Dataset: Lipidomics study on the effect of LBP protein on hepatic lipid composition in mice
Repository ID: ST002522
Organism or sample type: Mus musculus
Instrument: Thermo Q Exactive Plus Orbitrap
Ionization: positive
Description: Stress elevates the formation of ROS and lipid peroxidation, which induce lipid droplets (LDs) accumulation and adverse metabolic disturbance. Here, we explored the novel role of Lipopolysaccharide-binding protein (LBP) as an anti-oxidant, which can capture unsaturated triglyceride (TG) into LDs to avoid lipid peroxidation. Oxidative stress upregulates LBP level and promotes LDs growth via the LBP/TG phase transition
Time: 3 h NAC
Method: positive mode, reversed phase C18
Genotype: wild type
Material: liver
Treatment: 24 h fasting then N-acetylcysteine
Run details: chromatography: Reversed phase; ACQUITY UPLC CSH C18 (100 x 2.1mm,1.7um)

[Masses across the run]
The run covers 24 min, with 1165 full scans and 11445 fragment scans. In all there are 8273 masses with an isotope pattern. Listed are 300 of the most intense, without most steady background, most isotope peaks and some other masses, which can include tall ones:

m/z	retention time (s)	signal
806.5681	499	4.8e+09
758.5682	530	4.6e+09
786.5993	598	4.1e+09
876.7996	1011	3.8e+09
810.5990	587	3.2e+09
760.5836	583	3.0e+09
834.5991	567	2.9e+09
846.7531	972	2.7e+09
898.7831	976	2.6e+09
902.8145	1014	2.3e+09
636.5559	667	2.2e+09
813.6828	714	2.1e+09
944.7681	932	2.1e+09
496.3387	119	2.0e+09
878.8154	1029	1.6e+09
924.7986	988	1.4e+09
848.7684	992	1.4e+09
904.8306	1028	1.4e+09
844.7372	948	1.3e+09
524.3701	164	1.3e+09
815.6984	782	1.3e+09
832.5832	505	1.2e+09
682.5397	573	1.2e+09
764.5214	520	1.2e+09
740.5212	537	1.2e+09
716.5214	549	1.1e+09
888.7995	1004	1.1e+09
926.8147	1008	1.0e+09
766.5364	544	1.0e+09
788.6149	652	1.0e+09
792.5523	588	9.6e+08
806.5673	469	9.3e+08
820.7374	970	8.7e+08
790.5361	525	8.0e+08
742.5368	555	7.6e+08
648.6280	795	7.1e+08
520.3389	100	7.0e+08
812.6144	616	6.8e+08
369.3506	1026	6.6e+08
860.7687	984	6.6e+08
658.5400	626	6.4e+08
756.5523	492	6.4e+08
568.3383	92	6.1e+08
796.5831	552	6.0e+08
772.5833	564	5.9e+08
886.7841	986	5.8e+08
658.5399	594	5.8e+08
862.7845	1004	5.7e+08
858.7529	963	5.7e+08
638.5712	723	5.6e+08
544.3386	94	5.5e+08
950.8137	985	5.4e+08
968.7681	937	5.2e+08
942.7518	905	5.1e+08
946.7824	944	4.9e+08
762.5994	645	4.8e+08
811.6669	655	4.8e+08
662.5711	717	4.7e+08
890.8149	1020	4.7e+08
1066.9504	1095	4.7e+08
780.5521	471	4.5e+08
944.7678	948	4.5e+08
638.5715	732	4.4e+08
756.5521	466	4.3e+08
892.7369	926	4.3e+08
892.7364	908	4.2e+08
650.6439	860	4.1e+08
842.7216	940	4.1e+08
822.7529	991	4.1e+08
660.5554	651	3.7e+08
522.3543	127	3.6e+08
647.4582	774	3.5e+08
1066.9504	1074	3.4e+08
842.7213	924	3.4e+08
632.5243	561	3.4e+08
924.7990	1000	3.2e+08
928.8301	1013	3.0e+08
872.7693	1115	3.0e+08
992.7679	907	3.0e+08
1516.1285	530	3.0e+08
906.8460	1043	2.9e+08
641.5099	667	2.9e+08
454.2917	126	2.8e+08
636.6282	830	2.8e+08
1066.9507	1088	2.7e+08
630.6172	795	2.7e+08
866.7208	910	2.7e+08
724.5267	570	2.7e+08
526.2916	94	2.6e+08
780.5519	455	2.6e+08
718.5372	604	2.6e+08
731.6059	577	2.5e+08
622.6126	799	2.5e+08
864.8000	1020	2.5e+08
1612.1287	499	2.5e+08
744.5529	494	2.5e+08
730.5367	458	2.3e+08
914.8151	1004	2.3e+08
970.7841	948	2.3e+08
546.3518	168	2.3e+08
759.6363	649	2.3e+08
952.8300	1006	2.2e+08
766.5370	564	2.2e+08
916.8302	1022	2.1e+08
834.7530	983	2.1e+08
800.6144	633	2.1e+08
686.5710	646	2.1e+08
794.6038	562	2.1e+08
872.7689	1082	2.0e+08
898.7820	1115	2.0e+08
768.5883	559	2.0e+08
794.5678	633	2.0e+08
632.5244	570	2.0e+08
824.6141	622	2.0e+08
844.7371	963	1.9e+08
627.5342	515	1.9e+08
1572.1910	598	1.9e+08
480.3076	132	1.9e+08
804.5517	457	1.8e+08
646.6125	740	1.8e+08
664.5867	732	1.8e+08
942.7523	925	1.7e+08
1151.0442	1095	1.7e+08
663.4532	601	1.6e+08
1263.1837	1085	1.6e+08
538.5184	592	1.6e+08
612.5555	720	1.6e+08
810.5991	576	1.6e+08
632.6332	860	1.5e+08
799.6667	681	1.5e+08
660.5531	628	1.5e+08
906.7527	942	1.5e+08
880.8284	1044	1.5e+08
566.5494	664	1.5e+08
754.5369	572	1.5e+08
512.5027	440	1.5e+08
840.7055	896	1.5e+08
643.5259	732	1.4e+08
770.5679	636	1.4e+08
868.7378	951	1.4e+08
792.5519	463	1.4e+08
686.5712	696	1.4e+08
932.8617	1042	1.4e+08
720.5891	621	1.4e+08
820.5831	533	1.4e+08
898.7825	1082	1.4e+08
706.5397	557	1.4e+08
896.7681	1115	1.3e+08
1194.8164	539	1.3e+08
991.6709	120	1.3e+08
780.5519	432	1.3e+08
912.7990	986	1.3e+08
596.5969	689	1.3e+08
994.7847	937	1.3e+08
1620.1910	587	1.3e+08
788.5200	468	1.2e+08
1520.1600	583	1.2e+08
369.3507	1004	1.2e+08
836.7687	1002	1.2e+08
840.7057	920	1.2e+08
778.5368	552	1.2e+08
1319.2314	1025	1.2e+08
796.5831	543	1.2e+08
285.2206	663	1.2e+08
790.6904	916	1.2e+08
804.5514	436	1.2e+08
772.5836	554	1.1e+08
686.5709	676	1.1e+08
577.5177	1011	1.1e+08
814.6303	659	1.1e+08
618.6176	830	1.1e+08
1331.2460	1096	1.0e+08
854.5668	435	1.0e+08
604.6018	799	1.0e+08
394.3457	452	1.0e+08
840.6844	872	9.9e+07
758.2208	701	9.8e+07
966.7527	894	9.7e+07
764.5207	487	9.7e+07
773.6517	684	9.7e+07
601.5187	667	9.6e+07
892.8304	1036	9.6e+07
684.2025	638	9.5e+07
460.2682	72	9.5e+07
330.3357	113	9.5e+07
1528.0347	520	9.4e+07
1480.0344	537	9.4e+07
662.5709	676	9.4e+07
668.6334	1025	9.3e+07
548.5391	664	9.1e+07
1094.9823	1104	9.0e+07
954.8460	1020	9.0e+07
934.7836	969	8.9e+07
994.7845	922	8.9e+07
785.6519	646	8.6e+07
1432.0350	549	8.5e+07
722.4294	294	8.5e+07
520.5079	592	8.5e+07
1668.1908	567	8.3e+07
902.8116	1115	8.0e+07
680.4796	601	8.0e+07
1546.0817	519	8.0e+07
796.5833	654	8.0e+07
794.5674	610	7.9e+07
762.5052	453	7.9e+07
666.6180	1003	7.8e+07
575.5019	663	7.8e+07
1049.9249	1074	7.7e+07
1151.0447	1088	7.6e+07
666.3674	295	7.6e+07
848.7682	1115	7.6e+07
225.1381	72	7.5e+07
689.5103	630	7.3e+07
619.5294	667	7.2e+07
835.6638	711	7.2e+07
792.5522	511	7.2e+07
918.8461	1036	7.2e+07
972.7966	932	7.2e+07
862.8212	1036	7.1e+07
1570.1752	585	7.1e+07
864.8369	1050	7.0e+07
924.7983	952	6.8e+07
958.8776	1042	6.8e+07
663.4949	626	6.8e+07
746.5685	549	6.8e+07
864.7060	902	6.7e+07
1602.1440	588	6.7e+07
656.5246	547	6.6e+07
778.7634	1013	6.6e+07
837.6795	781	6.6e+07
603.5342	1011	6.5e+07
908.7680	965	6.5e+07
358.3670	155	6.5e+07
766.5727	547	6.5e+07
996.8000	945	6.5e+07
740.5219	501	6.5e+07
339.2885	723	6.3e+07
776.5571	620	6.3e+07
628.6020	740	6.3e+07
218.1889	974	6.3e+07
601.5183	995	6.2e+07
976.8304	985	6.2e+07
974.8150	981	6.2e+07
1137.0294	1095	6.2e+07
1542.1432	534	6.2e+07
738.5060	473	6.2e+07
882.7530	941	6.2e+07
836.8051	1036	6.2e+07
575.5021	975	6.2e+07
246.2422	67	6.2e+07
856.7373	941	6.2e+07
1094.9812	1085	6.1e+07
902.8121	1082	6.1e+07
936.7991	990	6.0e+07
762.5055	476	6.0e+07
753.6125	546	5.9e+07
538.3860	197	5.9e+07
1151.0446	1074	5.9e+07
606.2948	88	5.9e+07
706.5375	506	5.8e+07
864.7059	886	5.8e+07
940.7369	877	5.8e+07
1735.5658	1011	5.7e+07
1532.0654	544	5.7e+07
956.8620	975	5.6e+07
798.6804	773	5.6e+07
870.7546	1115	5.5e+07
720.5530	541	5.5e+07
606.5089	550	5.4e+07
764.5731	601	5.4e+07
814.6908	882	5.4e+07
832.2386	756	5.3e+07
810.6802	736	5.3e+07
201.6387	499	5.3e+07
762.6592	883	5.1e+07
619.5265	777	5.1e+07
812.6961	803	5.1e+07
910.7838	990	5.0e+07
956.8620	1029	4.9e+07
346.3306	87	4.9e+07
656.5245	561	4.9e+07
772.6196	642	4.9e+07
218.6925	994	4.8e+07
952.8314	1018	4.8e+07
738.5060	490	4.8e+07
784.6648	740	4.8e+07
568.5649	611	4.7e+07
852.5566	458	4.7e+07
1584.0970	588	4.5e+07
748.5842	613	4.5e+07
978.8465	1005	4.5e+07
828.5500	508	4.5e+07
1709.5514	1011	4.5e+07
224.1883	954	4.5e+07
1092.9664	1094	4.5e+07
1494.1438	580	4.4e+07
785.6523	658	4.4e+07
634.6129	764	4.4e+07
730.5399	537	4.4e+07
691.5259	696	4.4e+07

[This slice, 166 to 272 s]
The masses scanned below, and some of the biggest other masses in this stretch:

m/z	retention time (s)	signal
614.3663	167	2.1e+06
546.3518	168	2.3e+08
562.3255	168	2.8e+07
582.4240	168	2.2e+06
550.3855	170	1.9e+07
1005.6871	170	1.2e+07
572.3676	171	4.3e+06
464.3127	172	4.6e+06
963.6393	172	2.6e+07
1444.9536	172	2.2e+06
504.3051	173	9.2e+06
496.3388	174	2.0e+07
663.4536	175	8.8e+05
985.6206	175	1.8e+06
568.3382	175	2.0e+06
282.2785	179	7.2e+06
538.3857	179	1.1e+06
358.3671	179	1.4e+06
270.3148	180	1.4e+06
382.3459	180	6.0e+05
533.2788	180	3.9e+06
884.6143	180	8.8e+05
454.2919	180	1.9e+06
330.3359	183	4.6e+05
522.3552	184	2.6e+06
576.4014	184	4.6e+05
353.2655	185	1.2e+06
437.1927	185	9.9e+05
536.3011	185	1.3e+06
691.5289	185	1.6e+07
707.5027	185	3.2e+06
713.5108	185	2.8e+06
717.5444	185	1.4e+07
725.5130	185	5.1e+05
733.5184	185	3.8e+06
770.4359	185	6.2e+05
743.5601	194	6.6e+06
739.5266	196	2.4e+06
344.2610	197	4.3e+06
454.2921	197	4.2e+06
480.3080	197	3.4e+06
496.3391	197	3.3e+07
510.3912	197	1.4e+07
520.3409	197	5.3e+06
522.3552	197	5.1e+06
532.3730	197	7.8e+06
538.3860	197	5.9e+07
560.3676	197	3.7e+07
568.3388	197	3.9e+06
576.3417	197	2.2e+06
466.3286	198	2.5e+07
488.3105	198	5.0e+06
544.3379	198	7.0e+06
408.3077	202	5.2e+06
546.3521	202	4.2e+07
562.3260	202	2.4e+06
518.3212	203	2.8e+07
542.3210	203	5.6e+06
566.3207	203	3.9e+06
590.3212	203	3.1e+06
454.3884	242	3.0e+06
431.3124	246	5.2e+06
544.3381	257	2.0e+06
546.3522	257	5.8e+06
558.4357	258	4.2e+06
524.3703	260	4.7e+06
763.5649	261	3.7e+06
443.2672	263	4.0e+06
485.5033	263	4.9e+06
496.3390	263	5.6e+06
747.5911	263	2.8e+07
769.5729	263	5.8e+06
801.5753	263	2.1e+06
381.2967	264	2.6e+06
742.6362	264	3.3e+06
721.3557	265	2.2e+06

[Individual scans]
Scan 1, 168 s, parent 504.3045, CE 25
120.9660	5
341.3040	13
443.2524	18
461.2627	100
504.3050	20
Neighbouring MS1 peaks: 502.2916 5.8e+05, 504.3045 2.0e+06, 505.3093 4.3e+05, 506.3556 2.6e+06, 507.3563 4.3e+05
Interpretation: [M+Na]+ of LPE 18:0, C23H48NO7P; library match, given at the level the spectrum supports.
Peaks:
- 504.3050 C23H48NNaO7P+ precursor
- 461.2627 C21H43NaO7P+ (loss of C2H5N)
- 443.2524 C21H41NaO6P+ (loss of C2H7NO)

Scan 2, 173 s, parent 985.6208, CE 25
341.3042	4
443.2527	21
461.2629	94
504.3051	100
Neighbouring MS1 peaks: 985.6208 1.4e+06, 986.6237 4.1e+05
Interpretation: Elutes with scan 1, and the two masses fit one molecule, C23H48NO7P, as [M+Na]+ there and [2M+Na]+ here. So this ion is probably C46H96N2NaO14P2+.
Peaks:
- 341.3042 C21H41O3+

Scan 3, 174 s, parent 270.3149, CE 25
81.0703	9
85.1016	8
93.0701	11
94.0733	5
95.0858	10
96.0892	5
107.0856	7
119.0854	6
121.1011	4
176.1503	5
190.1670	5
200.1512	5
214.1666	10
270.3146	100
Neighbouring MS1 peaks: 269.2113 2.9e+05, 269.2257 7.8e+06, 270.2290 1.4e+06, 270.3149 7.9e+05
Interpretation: Best ion formula, uncertain: C18H40N+. The spectrum may be mixed.

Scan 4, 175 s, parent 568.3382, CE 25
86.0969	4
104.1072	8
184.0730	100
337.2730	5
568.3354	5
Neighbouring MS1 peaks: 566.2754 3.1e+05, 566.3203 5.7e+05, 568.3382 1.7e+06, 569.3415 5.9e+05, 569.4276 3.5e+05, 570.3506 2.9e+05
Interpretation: LPC 22:6, C30H50NO7P, [M+H]+; lysophosphatidylcholine by its class-specific fragments. The chain is known only by its carbons and double bonds.
Peaks:
- 568.3354 C30H51NO7P+ precursor
- 337.2730 C21H37O3+
- 184.0730 C5H15NO4P+
- 104.1072 C5H14NO+
- 86.0969 C5H12N+

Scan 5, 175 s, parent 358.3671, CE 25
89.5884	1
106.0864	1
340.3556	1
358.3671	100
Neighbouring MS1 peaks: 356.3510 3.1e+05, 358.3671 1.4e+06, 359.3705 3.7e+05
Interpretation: Ion formula C22H48NO2+; adduct and structure open. A better scan would help confirm this.

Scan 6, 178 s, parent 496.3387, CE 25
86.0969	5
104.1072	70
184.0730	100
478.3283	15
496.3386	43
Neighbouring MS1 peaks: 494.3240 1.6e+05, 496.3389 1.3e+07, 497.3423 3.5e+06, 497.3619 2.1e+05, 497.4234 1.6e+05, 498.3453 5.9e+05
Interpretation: Level 3: LPC 16:0 | C24H50NO7P | [M+H]+.
Peaks:
- 496.3386 C24H51NO7P+ precursor
- 478.3283 C24H49NO6P+ (loss of H2O)
- 184.0730 C5H15NO4P+
- 104.1072 C5H14NO+
- 86.0969 C5H12N+

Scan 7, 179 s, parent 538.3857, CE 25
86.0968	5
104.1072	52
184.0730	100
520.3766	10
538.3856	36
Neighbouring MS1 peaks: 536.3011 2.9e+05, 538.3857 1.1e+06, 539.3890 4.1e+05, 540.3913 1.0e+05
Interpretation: lysophosphatidylcholine; LPC 19:0; C27H56NO7P; [M+H]+.
Peaks:
- 538.3856 C27H57NO7P+ precursor
- 520.3766 C27H55NO6P+ (loss of H2O)
- 184.0730 C5H15NO4P+
- 104.1072 C5H14NO+
- 86.0968 C5H12N+

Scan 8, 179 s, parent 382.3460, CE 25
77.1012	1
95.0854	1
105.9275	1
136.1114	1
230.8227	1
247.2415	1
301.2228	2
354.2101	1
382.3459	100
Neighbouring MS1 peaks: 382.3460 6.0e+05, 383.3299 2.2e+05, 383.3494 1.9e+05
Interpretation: Best ion formula, uncertain: C27H44N+. A better scan would help confirm this.

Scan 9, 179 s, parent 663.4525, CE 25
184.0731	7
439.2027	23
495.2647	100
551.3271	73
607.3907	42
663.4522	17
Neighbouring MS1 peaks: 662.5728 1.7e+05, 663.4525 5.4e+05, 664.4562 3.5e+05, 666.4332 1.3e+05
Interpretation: [M+H]+ of Tris(2,4-di-tert-butylphenyl)phosphate (C42H63O4P); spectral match. CC(C)(C)c1ccc(OP(=O)(Oc2ccc(C(C)(C)C)cc2C(C)(C)C)Oc2ccc(C(C)(C)C)cc2C(C)(C)C)c(C(C)(C)C)c1.
Peaks:
- 663.4522 C42H64O4P+ precursor
- 607.3907 C38H56O4P+ (loss of C4H8)
- 551.3271 C34H48O4P+
- 495.2647 C30H40O4P+
- 439.2027 C26H32O4P+

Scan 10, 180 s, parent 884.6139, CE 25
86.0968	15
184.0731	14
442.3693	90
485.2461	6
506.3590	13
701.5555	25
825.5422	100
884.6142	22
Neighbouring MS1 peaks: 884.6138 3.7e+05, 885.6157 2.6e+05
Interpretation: Precursor loses C3H9N to 825.5422. Small ions: 86.0968 C5H12N+.

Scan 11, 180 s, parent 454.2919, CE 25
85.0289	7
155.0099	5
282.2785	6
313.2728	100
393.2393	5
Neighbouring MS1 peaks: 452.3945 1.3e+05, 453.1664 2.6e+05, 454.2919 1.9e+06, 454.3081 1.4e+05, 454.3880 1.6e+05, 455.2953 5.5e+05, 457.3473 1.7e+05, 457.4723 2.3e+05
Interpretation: Level 3: LPE 16:0 | C21H44NO7P | [M+H]+.
Peaks:
- 393.2393 C19H38O6P+ (loss of C2H7NO)
- 282.2785 C18H36NO+
- 155.0099 C3H8O5P+
- 85.0289 C4H5O2+

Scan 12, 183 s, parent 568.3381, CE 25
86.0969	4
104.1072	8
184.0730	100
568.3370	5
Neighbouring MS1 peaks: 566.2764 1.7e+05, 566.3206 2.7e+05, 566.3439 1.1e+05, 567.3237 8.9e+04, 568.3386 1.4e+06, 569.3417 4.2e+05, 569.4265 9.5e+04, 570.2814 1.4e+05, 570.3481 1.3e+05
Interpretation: LPC 22:6, C30H50NO7P, [M+H]+; lysophosphatidylcholine by its class-specific fragments.
Peaks:
- 568.3370 C30H51NO7P+ precursor
- 184.0730 C5H15NO4P+
- 104.1072 C5H14NO+
- 86.0969 C5H12N+

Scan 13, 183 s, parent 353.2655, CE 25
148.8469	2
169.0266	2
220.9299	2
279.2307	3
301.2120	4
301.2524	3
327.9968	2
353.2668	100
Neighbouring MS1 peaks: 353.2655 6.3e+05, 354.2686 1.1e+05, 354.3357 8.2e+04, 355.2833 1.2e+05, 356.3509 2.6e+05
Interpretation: Best ion formula, uncertain: C19H38NaO4+.

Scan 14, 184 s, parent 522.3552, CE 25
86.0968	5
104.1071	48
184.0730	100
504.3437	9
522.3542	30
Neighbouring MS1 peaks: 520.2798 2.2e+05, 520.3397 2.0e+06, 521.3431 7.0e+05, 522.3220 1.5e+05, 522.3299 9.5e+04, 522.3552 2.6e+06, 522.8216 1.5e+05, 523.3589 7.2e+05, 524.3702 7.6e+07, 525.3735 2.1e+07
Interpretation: Level 3: LPC 18:1 | C26H52NO7P | [M+H]+.
Peaks:
- 522.3542 C26H53NO7P+ precursor
- 504.3437 C26H51NO6P+ (loss of H2O)
- 184.0730 C5H15NO4P+
- 104.1071 C5H14NO+
- 86.0968 C5H12N+

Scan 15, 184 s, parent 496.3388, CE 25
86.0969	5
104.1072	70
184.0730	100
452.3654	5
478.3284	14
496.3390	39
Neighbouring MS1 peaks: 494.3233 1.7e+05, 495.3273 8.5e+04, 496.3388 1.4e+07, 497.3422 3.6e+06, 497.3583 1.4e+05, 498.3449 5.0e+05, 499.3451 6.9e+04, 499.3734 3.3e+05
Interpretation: Level 3: LPC 16:0 | C24H50NO7P | [M+H]+.
Peaks:
- 496.3390 C24H51NO7P+ precursor
- 478.3284 C24H49NO6P+ (loss of H2O)
- 184.0730 C5H15NO4P+
- 104.1072 C5H14NO+
- 86.0969 C5H12N+

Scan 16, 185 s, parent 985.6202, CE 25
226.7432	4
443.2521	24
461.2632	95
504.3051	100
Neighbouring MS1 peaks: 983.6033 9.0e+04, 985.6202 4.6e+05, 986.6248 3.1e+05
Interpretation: This mass peaks at the same time as that of scan 1, and the two masses fit one molecule, C23H48NO7P, as [M+Na]+ there and [2M+Na]+ here. That would make the ion C46H96N2NaO14P2+.

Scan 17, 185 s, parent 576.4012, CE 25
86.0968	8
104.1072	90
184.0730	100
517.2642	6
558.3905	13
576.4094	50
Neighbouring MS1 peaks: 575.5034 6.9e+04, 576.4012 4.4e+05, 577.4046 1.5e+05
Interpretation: Level 3: LPC 22:2 | C30H58NO7P | [M+H]+.
Peaks:
- 576.4094 C30H59NO7P+ precursor
- 558.3905 C30H57NO6P+ (loss of H2O)
- 184.0730 C5H15NO4P+
- 104.1072 C5H14NO+
- 86.0968 C5H12N+

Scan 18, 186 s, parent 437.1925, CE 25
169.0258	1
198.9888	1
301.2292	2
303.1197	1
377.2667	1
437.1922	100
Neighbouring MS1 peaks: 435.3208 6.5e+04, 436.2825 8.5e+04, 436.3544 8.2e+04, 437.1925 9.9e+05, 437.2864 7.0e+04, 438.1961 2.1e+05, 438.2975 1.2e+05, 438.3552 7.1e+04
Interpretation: Best ion formula, uncertain: C24H30NaO6+. A better scan would help confirm this.

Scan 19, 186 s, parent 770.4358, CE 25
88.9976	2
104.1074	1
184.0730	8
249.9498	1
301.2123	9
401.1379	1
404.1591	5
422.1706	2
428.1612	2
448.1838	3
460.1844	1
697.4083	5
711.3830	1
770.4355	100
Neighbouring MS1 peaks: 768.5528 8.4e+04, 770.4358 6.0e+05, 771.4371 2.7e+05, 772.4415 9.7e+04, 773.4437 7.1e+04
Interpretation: Small ions: 104.1074 C5H14NO+.

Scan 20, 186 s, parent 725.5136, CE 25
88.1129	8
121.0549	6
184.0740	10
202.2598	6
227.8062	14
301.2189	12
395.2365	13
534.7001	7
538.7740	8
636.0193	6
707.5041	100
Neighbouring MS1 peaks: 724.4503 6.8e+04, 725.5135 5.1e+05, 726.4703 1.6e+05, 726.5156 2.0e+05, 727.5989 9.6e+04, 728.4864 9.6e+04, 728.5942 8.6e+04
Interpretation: Precursor loses H2O to 707.5041. Small ions: 88.1129 C5H14N+.

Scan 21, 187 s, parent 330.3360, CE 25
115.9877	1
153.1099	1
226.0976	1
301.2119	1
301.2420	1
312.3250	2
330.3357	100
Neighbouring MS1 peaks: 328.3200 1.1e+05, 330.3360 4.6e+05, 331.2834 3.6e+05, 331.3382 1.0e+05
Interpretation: Best ion formula, uncertain: C20H44NO2+.

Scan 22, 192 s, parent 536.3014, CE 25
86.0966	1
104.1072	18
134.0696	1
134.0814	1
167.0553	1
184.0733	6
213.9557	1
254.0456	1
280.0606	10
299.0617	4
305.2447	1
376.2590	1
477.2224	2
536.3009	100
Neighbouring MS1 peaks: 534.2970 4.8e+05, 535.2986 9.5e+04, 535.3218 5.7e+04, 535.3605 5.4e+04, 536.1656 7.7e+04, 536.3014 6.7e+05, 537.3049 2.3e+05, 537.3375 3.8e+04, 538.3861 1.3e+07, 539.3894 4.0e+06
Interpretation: A weak lead: LPC 16:0, C24H50NO7P, [M+K]+. The selected precursor is its M+2 isotope peak. (p = 0.58)

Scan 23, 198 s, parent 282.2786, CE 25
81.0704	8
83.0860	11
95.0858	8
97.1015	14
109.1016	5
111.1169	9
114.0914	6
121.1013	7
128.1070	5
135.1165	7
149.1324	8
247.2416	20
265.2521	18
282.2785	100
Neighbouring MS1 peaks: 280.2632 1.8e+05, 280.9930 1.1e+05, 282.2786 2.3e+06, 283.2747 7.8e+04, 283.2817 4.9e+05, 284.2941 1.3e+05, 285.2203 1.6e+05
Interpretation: Ion formula C18H36NO+; adduct and structure open. (p = 0.99). Likely class: Fatty Acyls.
Peaks:
- 282.2785 C18H36NO+ precursor
- 265.2521 C18H33O+ (loss of NH3)
- 247.2416 C18H31+ (loss of H2O + NH3)
- 149.1324 C11H17+
- 135.1165 C10H15+
- 128.1070 C7H14NO+
- 121.1013 C9H13+
- 114.0914 C6H12NO+
- 111.1169 C8H15+
- 109.1016 C8H13+
- 97.1015 C7H13+
- 95.0858 C7H11+
- 83.0860 C6H11+
- 81.0704 C6H9+

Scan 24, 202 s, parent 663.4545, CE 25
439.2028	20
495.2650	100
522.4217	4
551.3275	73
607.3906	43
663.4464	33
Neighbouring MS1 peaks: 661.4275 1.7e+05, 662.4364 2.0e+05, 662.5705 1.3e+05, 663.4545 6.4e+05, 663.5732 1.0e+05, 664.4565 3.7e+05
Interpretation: Neutral formula C42H63O4P ([M+H]+); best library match Tris(2,4-di-tert-butylphenyl)phosphate, SMILES CC(C)(C)c1ccc(OP(=O)(Oc2ccc(C(C)(C)C)cc2C(C)(C)C)Oc2ccc(C(C)(C)C)cc2C(C)(C)C)c(C(C)(C)C)c1.
Peaks:
- 607.3906 C38H56O4P+ (loss of C4H8)
- 551.3275 C34H48O4P+
- 495.2650 C30H40O4P+
- 439.2028 C26H32O4P+

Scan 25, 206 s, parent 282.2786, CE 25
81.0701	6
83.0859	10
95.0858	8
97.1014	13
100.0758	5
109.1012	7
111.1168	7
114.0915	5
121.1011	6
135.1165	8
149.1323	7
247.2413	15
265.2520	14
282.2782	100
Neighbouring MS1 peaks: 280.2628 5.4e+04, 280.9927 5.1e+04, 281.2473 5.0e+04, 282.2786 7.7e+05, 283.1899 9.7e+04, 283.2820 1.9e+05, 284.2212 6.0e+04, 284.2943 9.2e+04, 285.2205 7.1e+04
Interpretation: Ion formula C18H36NO+; adduct and structure open. (p = 1.00).
Peaks:
- 282.2782 C18H36NO+ precursor
- 265.2520 C18H33O+ (loss of NH3)
- 149.1323 C11H17+
- 135.1165 C10H15+
- 121.1011 C9H13+
- 114.0915 C6H12NO+
- 111.1168 C8H15+
- 109.1012 C8H13+
- 100.0758 C5H10NO+
- 97.1014 C7H13+
- 95.0858 C7H11+
- 83.0859 C6H11+
- 81.0701 C6H9+

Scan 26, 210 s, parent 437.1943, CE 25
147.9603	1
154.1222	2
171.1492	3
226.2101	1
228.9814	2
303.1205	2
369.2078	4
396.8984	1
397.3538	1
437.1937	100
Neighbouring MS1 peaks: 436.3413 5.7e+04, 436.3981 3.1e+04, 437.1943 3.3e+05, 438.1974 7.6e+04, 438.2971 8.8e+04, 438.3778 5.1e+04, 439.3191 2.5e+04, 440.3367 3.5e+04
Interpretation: Ion formula C24H30NaO6+; adduct and structure open. A better scan would help confirm this.

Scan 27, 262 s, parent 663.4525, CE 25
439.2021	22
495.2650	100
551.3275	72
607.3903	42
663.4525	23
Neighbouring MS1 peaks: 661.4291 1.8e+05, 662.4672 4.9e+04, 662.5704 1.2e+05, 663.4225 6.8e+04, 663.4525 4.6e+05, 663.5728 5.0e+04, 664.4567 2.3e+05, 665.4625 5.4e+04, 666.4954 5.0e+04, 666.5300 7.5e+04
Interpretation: C42H63O4P, seen as [M+H]+. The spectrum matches Tris(2,4-di-tert-butylphenyl)phosphate, CC(C)(C)c1ccc(OP(=O)(Oc2ccc(C(C)(C)C)cc2C(C)(C)C)Oc2ccc(C(C)(C)C)cc2C(C)(C)C)c(C(C)(C)C)c1 (MSI level 2).
Peaks:
- 663.4525 C42H64O4P+ precursor
- 607.3903 C38H56O4P+ (loss of C4H8)
- 551.3275 C34H48O4P+
- 495.2650 C30H40O4P+

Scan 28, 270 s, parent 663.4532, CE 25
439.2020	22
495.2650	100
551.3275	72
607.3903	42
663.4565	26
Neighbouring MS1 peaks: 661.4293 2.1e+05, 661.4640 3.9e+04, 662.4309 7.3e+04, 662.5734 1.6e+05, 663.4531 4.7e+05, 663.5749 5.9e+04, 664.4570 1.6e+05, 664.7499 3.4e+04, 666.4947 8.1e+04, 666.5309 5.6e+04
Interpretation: Tris(2,4-di-tert-butylphenyl)phosphate, C42H63O4P, [M+H]+, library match (level 2). SMILES CC(C)(C)c1ccc(OP(=O)(Oc2ccc(C(C)(C)C)cc2C(C)(C)C)Oc2ccc(C(C)(C)C)cc2C(C)(C)C)c(C(C)(C)C)c1.
Peaks:
- 663.4565 C42H64O4P+ precursor
- 607.3903 C38H56O4P+ (loss of C4H8)
- 551.3275 C34H48O4P+
- 495.2650 C30H40O4P+

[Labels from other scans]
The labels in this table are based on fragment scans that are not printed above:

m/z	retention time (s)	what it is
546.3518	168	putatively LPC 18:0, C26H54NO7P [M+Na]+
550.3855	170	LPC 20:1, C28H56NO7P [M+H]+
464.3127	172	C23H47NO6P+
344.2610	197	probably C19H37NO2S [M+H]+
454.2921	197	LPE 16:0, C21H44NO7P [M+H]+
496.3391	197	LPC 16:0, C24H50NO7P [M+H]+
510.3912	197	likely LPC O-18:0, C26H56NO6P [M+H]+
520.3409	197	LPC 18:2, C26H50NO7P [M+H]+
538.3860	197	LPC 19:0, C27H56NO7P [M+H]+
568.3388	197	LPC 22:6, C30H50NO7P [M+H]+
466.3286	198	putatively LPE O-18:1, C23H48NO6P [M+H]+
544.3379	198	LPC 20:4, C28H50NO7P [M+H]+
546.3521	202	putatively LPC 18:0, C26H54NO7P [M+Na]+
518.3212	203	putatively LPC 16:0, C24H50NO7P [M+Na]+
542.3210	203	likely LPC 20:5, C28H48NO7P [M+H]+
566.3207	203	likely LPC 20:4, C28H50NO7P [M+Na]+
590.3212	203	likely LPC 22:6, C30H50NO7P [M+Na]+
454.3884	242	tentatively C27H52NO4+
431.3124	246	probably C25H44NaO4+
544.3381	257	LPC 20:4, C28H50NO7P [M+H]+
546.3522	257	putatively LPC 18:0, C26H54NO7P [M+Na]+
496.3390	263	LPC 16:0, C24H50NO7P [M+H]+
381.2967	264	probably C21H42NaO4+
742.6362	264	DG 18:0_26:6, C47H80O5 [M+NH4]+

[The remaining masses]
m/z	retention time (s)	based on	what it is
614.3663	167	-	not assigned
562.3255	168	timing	probably [M+K]+ of the molecule that gives 546.3518 (putatively LPC 18:0)
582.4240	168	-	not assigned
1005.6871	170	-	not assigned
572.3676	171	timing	probably [M+Na]+ of the molecule that gives 550.3855 (LPC 20:1)
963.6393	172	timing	probably [2M+H]+ of the molecule that gives 504.3051 (putatively LPE 18:0)
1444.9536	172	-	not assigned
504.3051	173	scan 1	putatively LPE 18:0, C23H48NO7P [M+Na]+
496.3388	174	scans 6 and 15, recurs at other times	LPC 16:0, C24H50NO7P [M+H]+ (perhaps background, or a peak's tail)
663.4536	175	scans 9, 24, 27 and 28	putatively Tris(2,4-di-tert-butylphenyl)phosphate, C42H63O4P [M+H]+, usually a lab contaminant
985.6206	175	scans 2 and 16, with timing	probably [2M+Na]+ of the molecule that gives 504.3051 (putatively LPE 18:0)
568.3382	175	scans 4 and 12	LPC 22:6, C30H50NO7P [M+H]+
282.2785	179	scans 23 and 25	C18H36NO+
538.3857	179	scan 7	LPC 19:0, C27H56NO7P [M+H]+
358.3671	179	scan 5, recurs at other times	probably C22H48NO2+ (perhaps background, or a peak's tail)
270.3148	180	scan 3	tentatively C18H40N+ (the spectrum may be mixed)
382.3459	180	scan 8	tentatively C27H44N+
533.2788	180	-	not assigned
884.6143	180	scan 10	not assigned
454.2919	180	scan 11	LPE 16:0, C21H44NO7P [M+H]+
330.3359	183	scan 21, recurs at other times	tentatively C20H44NO2+ (perhaps background, or a peak's tail)
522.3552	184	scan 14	LPC 18:1, C26H52NO7P [M+H]+
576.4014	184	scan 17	LPC 22:2, C30H58NO7P [M+H]+
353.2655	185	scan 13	tentatively C19H38NaO4+
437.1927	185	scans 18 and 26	tentatively C24H30NaO6+
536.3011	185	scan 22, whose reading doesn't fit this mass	not assigned
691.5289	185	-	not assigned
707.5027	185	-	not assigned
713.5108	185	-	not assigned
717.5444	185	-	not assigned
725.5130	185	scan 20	not assigned
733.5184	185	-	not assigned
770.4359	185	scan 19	not assigned
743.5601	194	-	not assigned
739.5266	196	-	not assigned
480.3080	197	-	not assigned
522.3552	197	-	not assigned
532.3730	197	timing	probably [M+Na]+ of the molecule that gives 510.3912 (likely LPC O-18:0)
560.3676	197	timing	probably [M+Na]+ of the molecule that gives 538.3860 (LPC 19:0)
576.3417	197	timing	probably [M+K]+ of the molecule that gives 538.3860 (LPC 19:0)
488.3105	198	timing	probably [M+Na]+ of the molecule that gives 466.3286 (putatively LPE O-18:1)
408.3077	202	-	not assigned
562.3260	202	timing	probably [M+K]+ of the molecule that gives 546.3521 (putatively LPC 18:0)
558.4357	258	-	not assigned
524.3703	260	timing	probably [M+H]+ of the molecule that gives 546.3522 (putatively LPC 18:0)
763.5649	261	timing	probably [M+K]+ of the molecule that gives 742.6362 (DG 18:0_26:6)
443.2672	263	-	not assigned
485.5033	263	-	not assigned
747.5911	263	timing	probably [M+Na]+ of the molecule that gives 742.6362 (DG 18:0_26:6)
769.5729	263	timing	probably [M+2Na-H]+ of the molecule that gives 742.6362 (DG 18:0_26:6)
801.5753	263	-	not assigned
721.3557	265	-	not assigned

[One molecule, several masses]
- At 168 s, 2 masses probably come from one molecule, putatively LPC 18:0 (C26H54NO7P): 546.3518 [M+Na]+ and 562.3255 [M+K]+.
- At 170 s, 2 masses probably come from one molecule, LPC 20:1 (C28H56NO7P): 550.3855 [M+H]+ and 572.3676 [M+Na]+.
- At 173 s, 3 masses probably come from one molecule, putatively LPE 18:0 (C23H48NO7P): 504.3051 [M+Na]+, 963.6393 [2M+H]+ and 985.6206 [2M+Na]+.
- At 197 s, 3 masses probably come from one molecule, LPC 19:0 (C27H56NO7P): 538.3860 [M+H]+, 560.3676 [M+Na]+ and 576.3417 [M+K]+.
- At 197 s, 2 masses probably come from one molecule, likely LPC O-18:0 (C26H56NO6P): 510.3912 [M+H]+ and 532.3730 [M+Na]+.
- At 198 s, 2 masses probably come from one molecule, putatively LPE O-18:1 (C23H48NO6P): 466.3286 [M+H]+ and 488.3105 [M+Na]+.
- At 202 s, 2 masses probably come from one molecule, putatively LPC 18:0 (C26H54NO7P): 546.3521 [M+Na]+ and 562.3260 [M+K]+.
- At 257 s, 2 masses probably come from one molecule, putatively LPC 18:0 (C26H54NO7P): 546.3522 [M+Na]+ and 524.3703 [M+H]+.
- At 264 s, 4 masses probably come from one molecule, DG 18:0_26:6 (C47H80O5): 742.6362 [M+NH4]+, 747.5911 [M+Na]+, 763.5649 [M+K]+ and 769.5729 [M+2Na-H]+.